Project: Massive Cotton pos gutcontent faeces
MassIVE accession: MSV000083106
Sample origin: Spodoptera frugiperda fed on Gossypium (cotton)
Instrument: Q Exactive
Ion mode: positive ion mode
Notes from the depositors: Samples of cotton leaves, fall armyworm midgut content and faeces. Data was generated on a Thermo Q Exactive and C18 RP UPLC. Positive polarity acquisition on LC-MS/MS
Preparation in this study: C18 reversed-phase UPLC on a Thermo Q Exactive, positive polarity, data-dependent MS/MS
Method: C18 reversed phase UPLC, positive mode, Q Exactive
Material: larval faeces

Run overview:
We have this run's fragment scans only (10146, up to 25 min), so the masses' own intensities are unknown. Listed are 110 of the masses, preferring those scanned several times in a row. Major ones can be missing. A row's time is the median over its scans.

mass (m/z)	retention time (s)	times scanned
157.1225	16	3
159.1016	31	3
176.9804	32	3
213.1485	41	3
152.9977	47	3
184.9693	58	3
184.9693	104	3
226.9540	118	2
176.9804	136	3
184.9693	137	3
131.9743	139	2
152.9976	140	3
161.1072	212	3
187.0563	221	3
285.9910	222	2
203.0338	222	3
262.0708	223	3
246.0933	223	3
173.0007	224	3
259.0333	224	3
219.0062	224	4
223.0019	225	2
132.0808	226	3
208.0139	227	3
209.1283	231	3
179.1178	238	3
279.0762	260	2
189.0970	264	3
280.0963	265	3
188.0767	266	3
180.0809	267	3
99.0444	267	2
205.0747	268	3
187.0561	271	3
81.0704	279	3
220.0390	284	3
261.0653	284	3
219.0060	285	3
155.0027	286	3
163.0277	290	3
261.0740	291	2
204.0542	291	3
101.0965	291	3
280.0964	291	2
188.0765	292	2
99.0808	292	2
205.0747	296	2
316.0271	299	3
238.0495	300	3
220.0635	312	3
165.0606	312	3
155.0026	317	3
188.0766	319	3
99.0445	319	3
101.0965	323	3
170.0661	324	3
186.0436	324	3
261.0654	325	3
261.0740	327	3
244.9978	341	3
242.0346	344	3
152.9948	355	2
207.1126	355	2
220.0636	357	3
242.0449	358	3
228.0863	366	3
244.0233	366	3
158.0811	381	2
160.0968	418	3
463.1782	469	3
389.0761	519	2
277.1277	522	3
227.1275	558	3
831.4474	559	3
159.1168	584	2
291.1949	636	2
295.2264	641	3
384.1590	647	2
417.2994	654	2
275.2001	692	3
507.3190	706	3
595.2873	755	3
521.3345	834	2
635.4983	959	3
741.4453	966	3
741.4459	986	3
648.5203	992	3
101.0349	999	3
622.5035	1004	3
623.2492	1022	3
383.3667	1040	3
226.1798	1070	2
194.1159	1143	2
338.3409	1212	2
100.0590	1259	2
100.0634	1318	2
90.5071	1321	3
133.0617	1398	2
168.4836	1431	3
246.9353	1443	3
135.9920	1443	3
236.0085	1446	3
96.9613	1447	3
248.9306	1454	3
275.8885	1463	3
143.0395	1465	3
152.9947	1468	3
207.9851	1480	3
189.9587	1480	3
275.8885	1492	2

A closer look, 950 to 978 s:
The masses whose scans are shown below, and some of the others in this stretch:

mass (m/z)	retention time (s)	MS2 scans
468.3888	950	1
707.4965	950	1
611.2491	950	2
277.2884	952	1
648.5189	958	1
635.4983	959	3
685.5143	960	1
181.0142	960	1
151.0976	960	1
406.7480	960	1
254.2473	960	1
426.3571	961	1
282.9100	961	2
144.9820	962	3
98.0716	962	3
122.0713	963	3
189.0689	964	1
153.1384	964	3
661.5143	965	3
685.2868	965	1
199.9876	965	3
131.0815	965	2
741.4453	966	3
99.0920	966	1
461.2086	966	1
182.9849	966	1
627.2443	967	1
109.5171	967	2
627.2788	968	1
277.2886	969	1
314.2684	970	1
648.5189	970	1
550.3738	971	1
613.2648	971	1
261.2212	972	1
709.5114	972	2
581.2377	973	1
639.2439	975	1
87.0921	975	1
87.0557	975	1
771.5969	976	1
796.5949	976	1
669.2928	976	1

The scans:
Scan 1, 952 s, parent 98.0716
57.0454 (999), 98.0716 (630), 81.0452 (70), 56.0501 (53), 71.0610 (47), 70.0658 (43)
The ion is C4H8N3+. (p = 0.99).
Peak assignments: 56.0501 = C3H6N+; 57.0454 = C2H5N2+; 71.0610 = C3H7N2+; 81.0452 = C4H5N2+; 98.0716 = C4H8N3+ precursor

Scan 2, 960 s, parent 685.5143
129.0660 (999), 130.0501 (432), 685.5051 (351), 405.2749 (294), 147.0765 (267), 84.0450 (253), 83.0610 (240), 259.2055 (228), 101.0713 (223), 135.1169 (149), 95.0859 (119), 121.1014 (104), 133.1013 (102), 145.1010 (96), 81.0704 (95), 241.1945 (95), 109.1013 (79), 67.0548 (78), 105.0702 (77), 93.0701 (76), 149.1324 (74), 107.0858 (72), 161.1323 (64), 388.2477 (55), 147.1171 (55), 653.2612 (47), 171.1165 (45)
C41H69N2O6+; most likely C41H68N2O6 as [M+H]+. No structure assigned. (p = 0.84).
Peak assignments: 67.0548 = C5H7+; 81.0704 = C6H9+; 83.0610 = C4H7N2+; 84.0450 = C4H6NO+; 93.0701 = C7H9+; 95.0859 = C7H11+; 101.0713 = C4H9N2O+; 105.0702 = C8H9+; 107.0858 = C8H11+; 109.1013 = C8H13+; 121.1014 = C9H13+; 129.0660 = C5H9N2O2+; 130.0501 = C5H8NO3+; 133.1013 = C10H13+; 135.1169 = C10H15+; 145.1010 = C11H13+; 147.0765 = C5H11N2O3+; 147.1171 = C11H15+; 149.1324 = C11H17+; 161.1323 = C12H17+; 171.1165 = C13H15+; 259.2055 = C18H27O+; 388.2477 = C23H34NO4+; 405.2749 = C23H37N2O4+

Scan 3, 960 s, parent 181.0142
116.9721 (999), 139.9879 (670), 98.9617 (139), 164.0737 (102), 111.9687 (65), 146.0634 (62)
Reads as inorganic or metal-containing ion. (p = 0.80)

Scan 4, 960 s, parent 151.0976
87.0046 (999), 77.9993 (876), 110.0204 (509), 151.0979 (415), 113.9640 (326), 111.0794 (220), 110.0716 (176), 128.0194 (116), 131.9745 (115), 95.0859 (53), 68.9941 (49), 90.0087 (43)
The ion is C7H11N4+. Another ion of the same compound would help confirm this. Much of the strong signal is not assigned to this ion.

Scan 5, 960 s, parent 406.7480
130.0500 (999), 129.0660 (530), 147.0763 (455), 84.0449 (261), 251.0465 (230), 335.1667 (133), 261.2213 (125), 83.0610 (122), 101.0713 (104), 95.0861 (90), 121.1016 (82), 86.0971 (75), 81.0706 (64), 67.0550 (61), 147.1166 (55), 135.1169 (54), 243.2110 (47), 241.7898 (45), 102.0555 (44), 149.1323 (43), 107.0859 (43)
Low-mass fragments fit 147.1166 C11H15+, 147.0763 C5H11N2O3+, 135.1169 C10H15+, 130.0500 C5H8NO3+, 129.0660 C5H9N2O2+, 121.1016 C9H13+, 101.0713 C4H9N2O+, 95.0861 C7H11+, 86.0971 C5H12N+, 84.0449 C4H6NO+, 83.0610 C4H7N2+, 81.0706 C6H9+, 67.0550 C5H7+. Possible markers: 84.0449 (glutamate or glutamine fragment). Formula: undetermined. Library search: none.

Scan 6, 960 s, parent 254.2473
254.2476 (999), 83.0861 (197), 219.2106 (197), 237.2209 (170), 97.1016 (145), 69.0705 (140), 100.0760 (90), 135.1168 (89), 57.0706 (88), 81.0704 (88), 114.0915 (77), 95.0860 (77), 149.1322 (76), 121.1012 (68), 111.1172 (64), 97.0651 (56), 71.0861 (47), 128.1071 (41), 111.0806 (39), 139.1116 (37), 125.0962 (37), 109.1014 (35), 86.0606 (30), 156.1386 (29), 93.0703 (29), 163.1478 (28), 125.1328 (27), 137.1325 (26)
C16H32NO+; most likely C16H31NO as [M+H]+. No structure assigned. (p = 0.74).
Peak assignments: 57.0706 = C4H9+; 69.0705 = C5H9+; 71.0861 = C5H11+; 81.0704 = C6H9+; 83.0861 = C6H11+; 86.0606 = C4H8NO+; 93.0703 = C7H9+; 95.0860 = C7H11+; 97.0651 = C6H9O+; 97.1016 = C7H13+; 100.0760 = C5H10NO+; 109.1014 = C8H13+; 111.0806 = C7H11O+; 111.1172 = C8H15+; 114.0915 = C6H12NO+; 121.1012 = C9H13+; 125.0962 = C8H13O+; 125.1328 = C9H17+; 128.1071 = C7H14NO+; 135.1168 = C10H15+; 137.1325 = C10H17+; 139.1116 = C9H15O+; 156.1386 = C9H18NO+; 219.2106 = C16H27+; 254.2476 = C16H32NO+ precursor

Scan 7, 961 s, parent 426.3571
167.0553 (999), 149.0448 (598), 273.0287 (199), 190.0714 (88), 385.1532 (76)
Reads as siloxane background ion. (p = 0.95)

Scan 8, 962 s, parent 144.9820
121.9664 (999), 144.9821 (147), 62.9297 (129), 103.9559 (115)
Reads as inorganic or metal-containing ion. (p = 0.80)

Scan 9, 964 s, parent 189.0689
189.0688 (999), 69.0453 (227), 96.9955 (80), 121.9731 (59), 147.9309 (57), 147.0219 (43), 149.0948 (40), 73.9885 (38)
Losses from the precursor: C3H6 to 147.0219. Low-mass fragments fit 69.0453 C3H5N2+. Formula: undetermined. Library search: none.

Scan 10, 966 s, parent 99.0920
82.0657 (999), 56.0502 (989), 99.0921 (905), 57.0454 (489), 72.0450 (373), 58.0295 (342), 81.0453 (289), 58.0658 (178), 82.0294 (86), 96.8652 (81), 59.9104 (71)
The ion is C5H11N2+. (p = 0.99).
Peak assignments: 56.0502 = C3H6N+; 57.0454 = C2H5N2+; 58.0658 = C3H8N+; 82.0657 = C5H8N+; 99.0921 = C5H11N2+ precursor

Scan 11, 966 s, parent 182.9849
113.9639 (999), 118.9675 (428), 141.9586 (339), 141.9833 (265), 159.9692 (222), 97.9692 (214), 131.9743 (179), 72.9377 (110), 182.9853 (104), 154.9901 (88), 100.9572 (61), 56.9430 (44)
Reads as iron adduct ion (FeC5H7N2O2+). (p = 0.93)

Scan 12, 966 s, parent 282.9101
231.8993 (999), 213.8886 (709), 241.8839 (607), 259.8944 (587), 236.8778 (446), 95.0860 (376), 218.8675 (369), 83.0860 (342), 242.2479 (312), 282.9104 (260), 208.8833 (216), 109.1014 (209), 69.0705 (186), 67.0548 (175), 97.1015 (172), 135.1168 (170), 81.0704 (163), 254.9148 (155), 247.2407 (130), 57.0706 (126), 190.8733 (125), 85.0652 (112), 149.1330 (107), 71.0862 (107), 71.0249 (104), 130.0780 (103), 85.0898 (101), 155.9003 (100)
Reads as inorganic or metal-containing ion. (p = 0.80)

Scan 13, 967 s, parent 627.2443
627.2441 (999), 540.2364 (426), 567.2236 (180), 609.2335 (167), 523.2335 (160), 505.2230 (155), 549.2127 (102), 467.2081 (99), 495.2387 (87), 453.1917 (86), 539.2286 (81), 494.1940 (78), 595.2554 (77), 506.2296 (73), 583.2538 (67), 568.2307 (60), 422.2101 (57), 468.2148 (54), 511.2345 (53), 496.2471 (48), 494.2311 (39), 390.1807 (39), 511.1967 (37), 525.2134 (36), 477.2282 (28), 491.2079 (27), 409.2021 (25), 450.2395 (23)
C34H35N4O8+; most likely C34H34N4O8 as [M+H]+. No structure assigned.

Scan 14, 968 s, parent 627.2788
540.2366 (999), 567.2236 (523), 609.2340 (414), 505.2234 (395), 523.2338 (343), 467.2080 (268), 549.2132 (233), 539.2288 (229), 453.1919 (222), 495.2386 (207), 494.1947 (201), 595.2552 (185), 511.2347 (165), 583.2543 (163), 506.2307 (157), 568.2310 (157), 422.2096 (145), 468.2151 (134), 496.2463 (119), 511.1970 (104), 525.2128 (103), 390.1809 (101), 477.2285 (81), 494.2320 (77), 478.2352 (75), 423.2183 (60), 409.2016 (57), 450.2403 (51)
Losses from the precursor: CH4O to 595.2552, C5H8O4 to 495.2386. Formula: undetermined. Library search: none.

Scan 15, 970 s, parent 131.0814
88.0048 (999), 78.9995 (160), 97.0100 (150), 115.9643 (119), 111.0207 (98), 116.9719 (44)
Best ion formula, uncertain: C5H11N2O2+. Another ion of the same compound would help confirm this. Much of the strong signal is not assigned to this ion.

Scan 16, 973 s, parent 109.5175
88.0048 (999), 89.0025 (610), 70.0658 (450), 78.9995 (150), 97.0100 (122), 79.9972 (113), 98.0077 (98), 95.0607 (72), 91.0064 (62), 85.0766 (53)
Formula: undetermined. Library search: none.

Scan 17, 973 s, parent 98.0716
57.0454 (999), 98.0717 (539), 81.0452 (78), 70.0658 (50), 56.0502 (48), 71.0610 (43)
Formula candidates: C4H8N3+, score 0.85. If right, neutral C4H7N3, [M+H]+. If C4H8N3+: assigned ions: 81.0452 C4H5N2+, 71.0610 C3H7N2+, 57.0454 C2H5N2+, 56.0502 C3H6N+. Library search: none.

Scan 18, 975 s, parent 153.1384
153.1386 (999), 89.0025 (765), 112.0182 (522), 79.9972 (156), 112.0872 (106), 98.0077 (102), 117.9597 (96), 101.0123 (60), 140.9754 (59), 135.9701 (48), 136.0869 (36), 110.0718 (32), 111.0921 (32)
Best ion formula, uncertain: C9H17N2+. Another ion of the same compound would help confirm this. Much of the strong signal is not assigned to this ion.

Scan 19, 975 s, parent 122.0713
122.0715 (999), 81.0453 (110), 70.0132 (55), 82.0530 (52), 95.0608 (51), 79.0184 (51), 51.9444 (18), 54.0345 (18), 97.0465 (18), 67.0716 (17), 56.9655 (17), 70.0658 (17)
The ion is C6H8N3+. This scan alone may not settle the call. (p = 0.92).
Peak assignments: 54.0345 = C3H4N+; 81.0453 = C4H5N2+; 95.0608 = C5H7N2+; 122.0715 = C6H8N3+ precursor

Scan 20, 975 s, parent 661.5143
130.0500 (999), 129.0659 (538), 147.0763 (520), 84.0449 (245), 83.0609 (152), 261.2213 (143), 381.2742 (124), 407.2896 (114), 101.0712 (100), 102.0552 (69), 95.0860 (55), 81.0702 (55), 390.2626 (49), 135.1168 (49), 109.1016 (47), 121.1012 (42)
C39H69N2O6+; most likely C39H68N2O6 as [M+H]+. No structure assigned. (p = 0.89).
Structure candidates for C39H68N2O6 [M+H]+, most likely first: 0.09 CCCCCC=CCC=CCCCCCCCC(=O)OC(C=CCCCCCC)CCCCCCC(=O)NC(CCC(N)=O)C(=O)O (in silico); 0.06 CCCCCC=CCC=CC(CCCCCCC(=O)NC(CCC(N)=O)C(=O)O)OC(=O)CCCCCCCC=CCCCCCC (in silico); 0.85 none of these
Peak assignments: 81.0702 = C6H9+; 83.0609 = C4H7N2+; 84.0449 = C4H6NO+; 95.0860 = C7H11+; 101.0712 = C4H9N2O+; 102.0552 = C4H8NO2+; 109.1016 = C8H13+; 121.1012 = C9H13+; 129.0659 = C5H9N2O2+; 130.0500 = C5H8NO3+; 135.1168 = C10H15+; 147.0763 = C5H11N2O3+; 261.2213 = C18H29O+

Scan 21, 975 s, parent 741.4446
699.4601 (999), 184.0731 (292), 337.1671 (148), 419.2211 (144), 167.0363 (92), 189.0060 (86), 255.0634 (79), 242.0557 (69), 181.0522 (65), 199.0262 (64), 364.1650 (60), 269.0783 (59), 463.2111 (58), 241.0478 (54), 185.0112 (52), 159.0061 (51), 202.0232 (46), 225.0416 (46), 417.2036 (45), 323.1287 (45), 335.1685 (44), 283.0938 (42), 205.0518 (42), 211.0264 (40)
Best ion formula, uncertain: C41H67NaO8P+. Another ion of the same compound would help confirm this. Much of the strong signal is not assigned to this ion.

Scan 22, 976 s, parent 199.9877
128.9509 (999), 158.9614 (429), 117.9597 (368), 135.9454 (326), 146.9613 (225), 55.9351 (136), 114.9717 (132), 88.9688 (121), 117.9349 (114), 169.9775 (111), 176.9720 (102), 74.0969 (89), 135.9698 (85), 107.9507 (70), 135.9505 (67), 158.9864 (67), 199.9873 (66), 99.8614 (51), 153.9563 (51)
Reads as inorganic or metal-containing ion. (p = 0.80)

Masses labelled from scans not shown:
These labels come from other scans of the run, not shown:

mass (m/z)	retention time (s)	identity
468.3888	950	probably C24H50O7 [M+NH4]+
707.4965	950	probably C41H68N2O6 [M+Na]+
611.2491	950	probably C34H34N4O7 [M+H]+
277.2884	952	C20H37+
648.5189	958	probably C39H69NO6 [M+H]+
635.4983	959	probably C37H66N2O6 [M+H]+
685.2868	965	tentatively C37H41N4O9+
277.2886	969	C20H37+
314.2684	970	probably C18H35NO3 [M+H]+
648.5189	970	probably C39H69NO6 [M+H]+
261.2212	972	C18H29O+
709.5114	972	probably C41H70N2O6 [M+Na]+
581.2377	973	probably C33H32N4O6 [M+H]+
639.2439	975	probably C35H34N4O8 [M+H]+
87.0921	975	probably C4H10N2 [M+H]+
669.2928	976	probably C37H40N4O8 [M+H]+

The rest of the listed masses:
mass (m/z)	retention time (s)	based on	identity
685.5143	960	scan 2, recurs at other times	probably C41H68N2O6 [M+H]+ (perhaps background, or a peak's tail)
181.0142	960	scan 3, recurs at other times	probably an inorganic or metal-containing ion (perhaps background, or a peak's tail)
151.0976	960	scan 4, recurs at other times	probably C7H11N4+ (the spectrum may be mixed) (perhaps background, or a peak's tail)
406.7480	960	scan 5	no label
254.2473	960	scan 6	probably C16H31NO [M+H]+
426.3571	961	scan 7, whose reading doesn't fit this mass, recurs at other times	no label (perhaps background, or a peak's tail)
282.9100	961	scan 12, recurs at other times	probably an inorganic or metal-containing ion (perhaps background, or a peak's tail)
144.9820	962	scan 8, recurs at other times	probably an inorganic or metal-containing ion (perhaps background, or a peak's tail)
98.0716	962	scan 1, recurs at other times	C4H8N3+ (perhaps background, or a peak's tail)
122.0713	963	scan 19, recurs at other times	probably C6H8N3+ (perhaps background, or a peak's tail)
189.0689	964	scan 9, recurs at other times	no label (perhaps background, or a peak's tail)
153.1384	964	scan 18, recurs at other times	tentatively C9H17N2+ (the spectrum may be mixed) (perhaps background, or a peak's tail)
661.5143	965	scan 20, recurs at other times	probably C39H68N2O6 [M+H]+ (perhaps background, or a peak's tail)
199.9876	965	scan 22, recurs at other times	probably an inorganic or metal-containing ion (perhaps background, or a peak's tail)
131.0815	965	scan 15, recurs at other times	tentatively C5H11N2O2+ (the spectrum may be mixed) (perhaps background, or a peak's tail)
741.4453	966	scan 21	tentatively C41H67NaO8P+ (the spectrum may be mixed)
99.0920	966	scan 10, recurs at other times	C5H11N2+ (perhaps background, or a peak's tail)
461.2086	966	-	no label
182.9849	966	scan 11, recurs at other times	probably an iron adduct ion (perhaps background, or a peak's tail)
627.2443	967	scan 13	probably C34H34N4O8 [M+H]+
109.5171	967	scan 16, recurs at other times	no label (perhaps background, or a peak's tail)
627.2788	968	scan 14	no label
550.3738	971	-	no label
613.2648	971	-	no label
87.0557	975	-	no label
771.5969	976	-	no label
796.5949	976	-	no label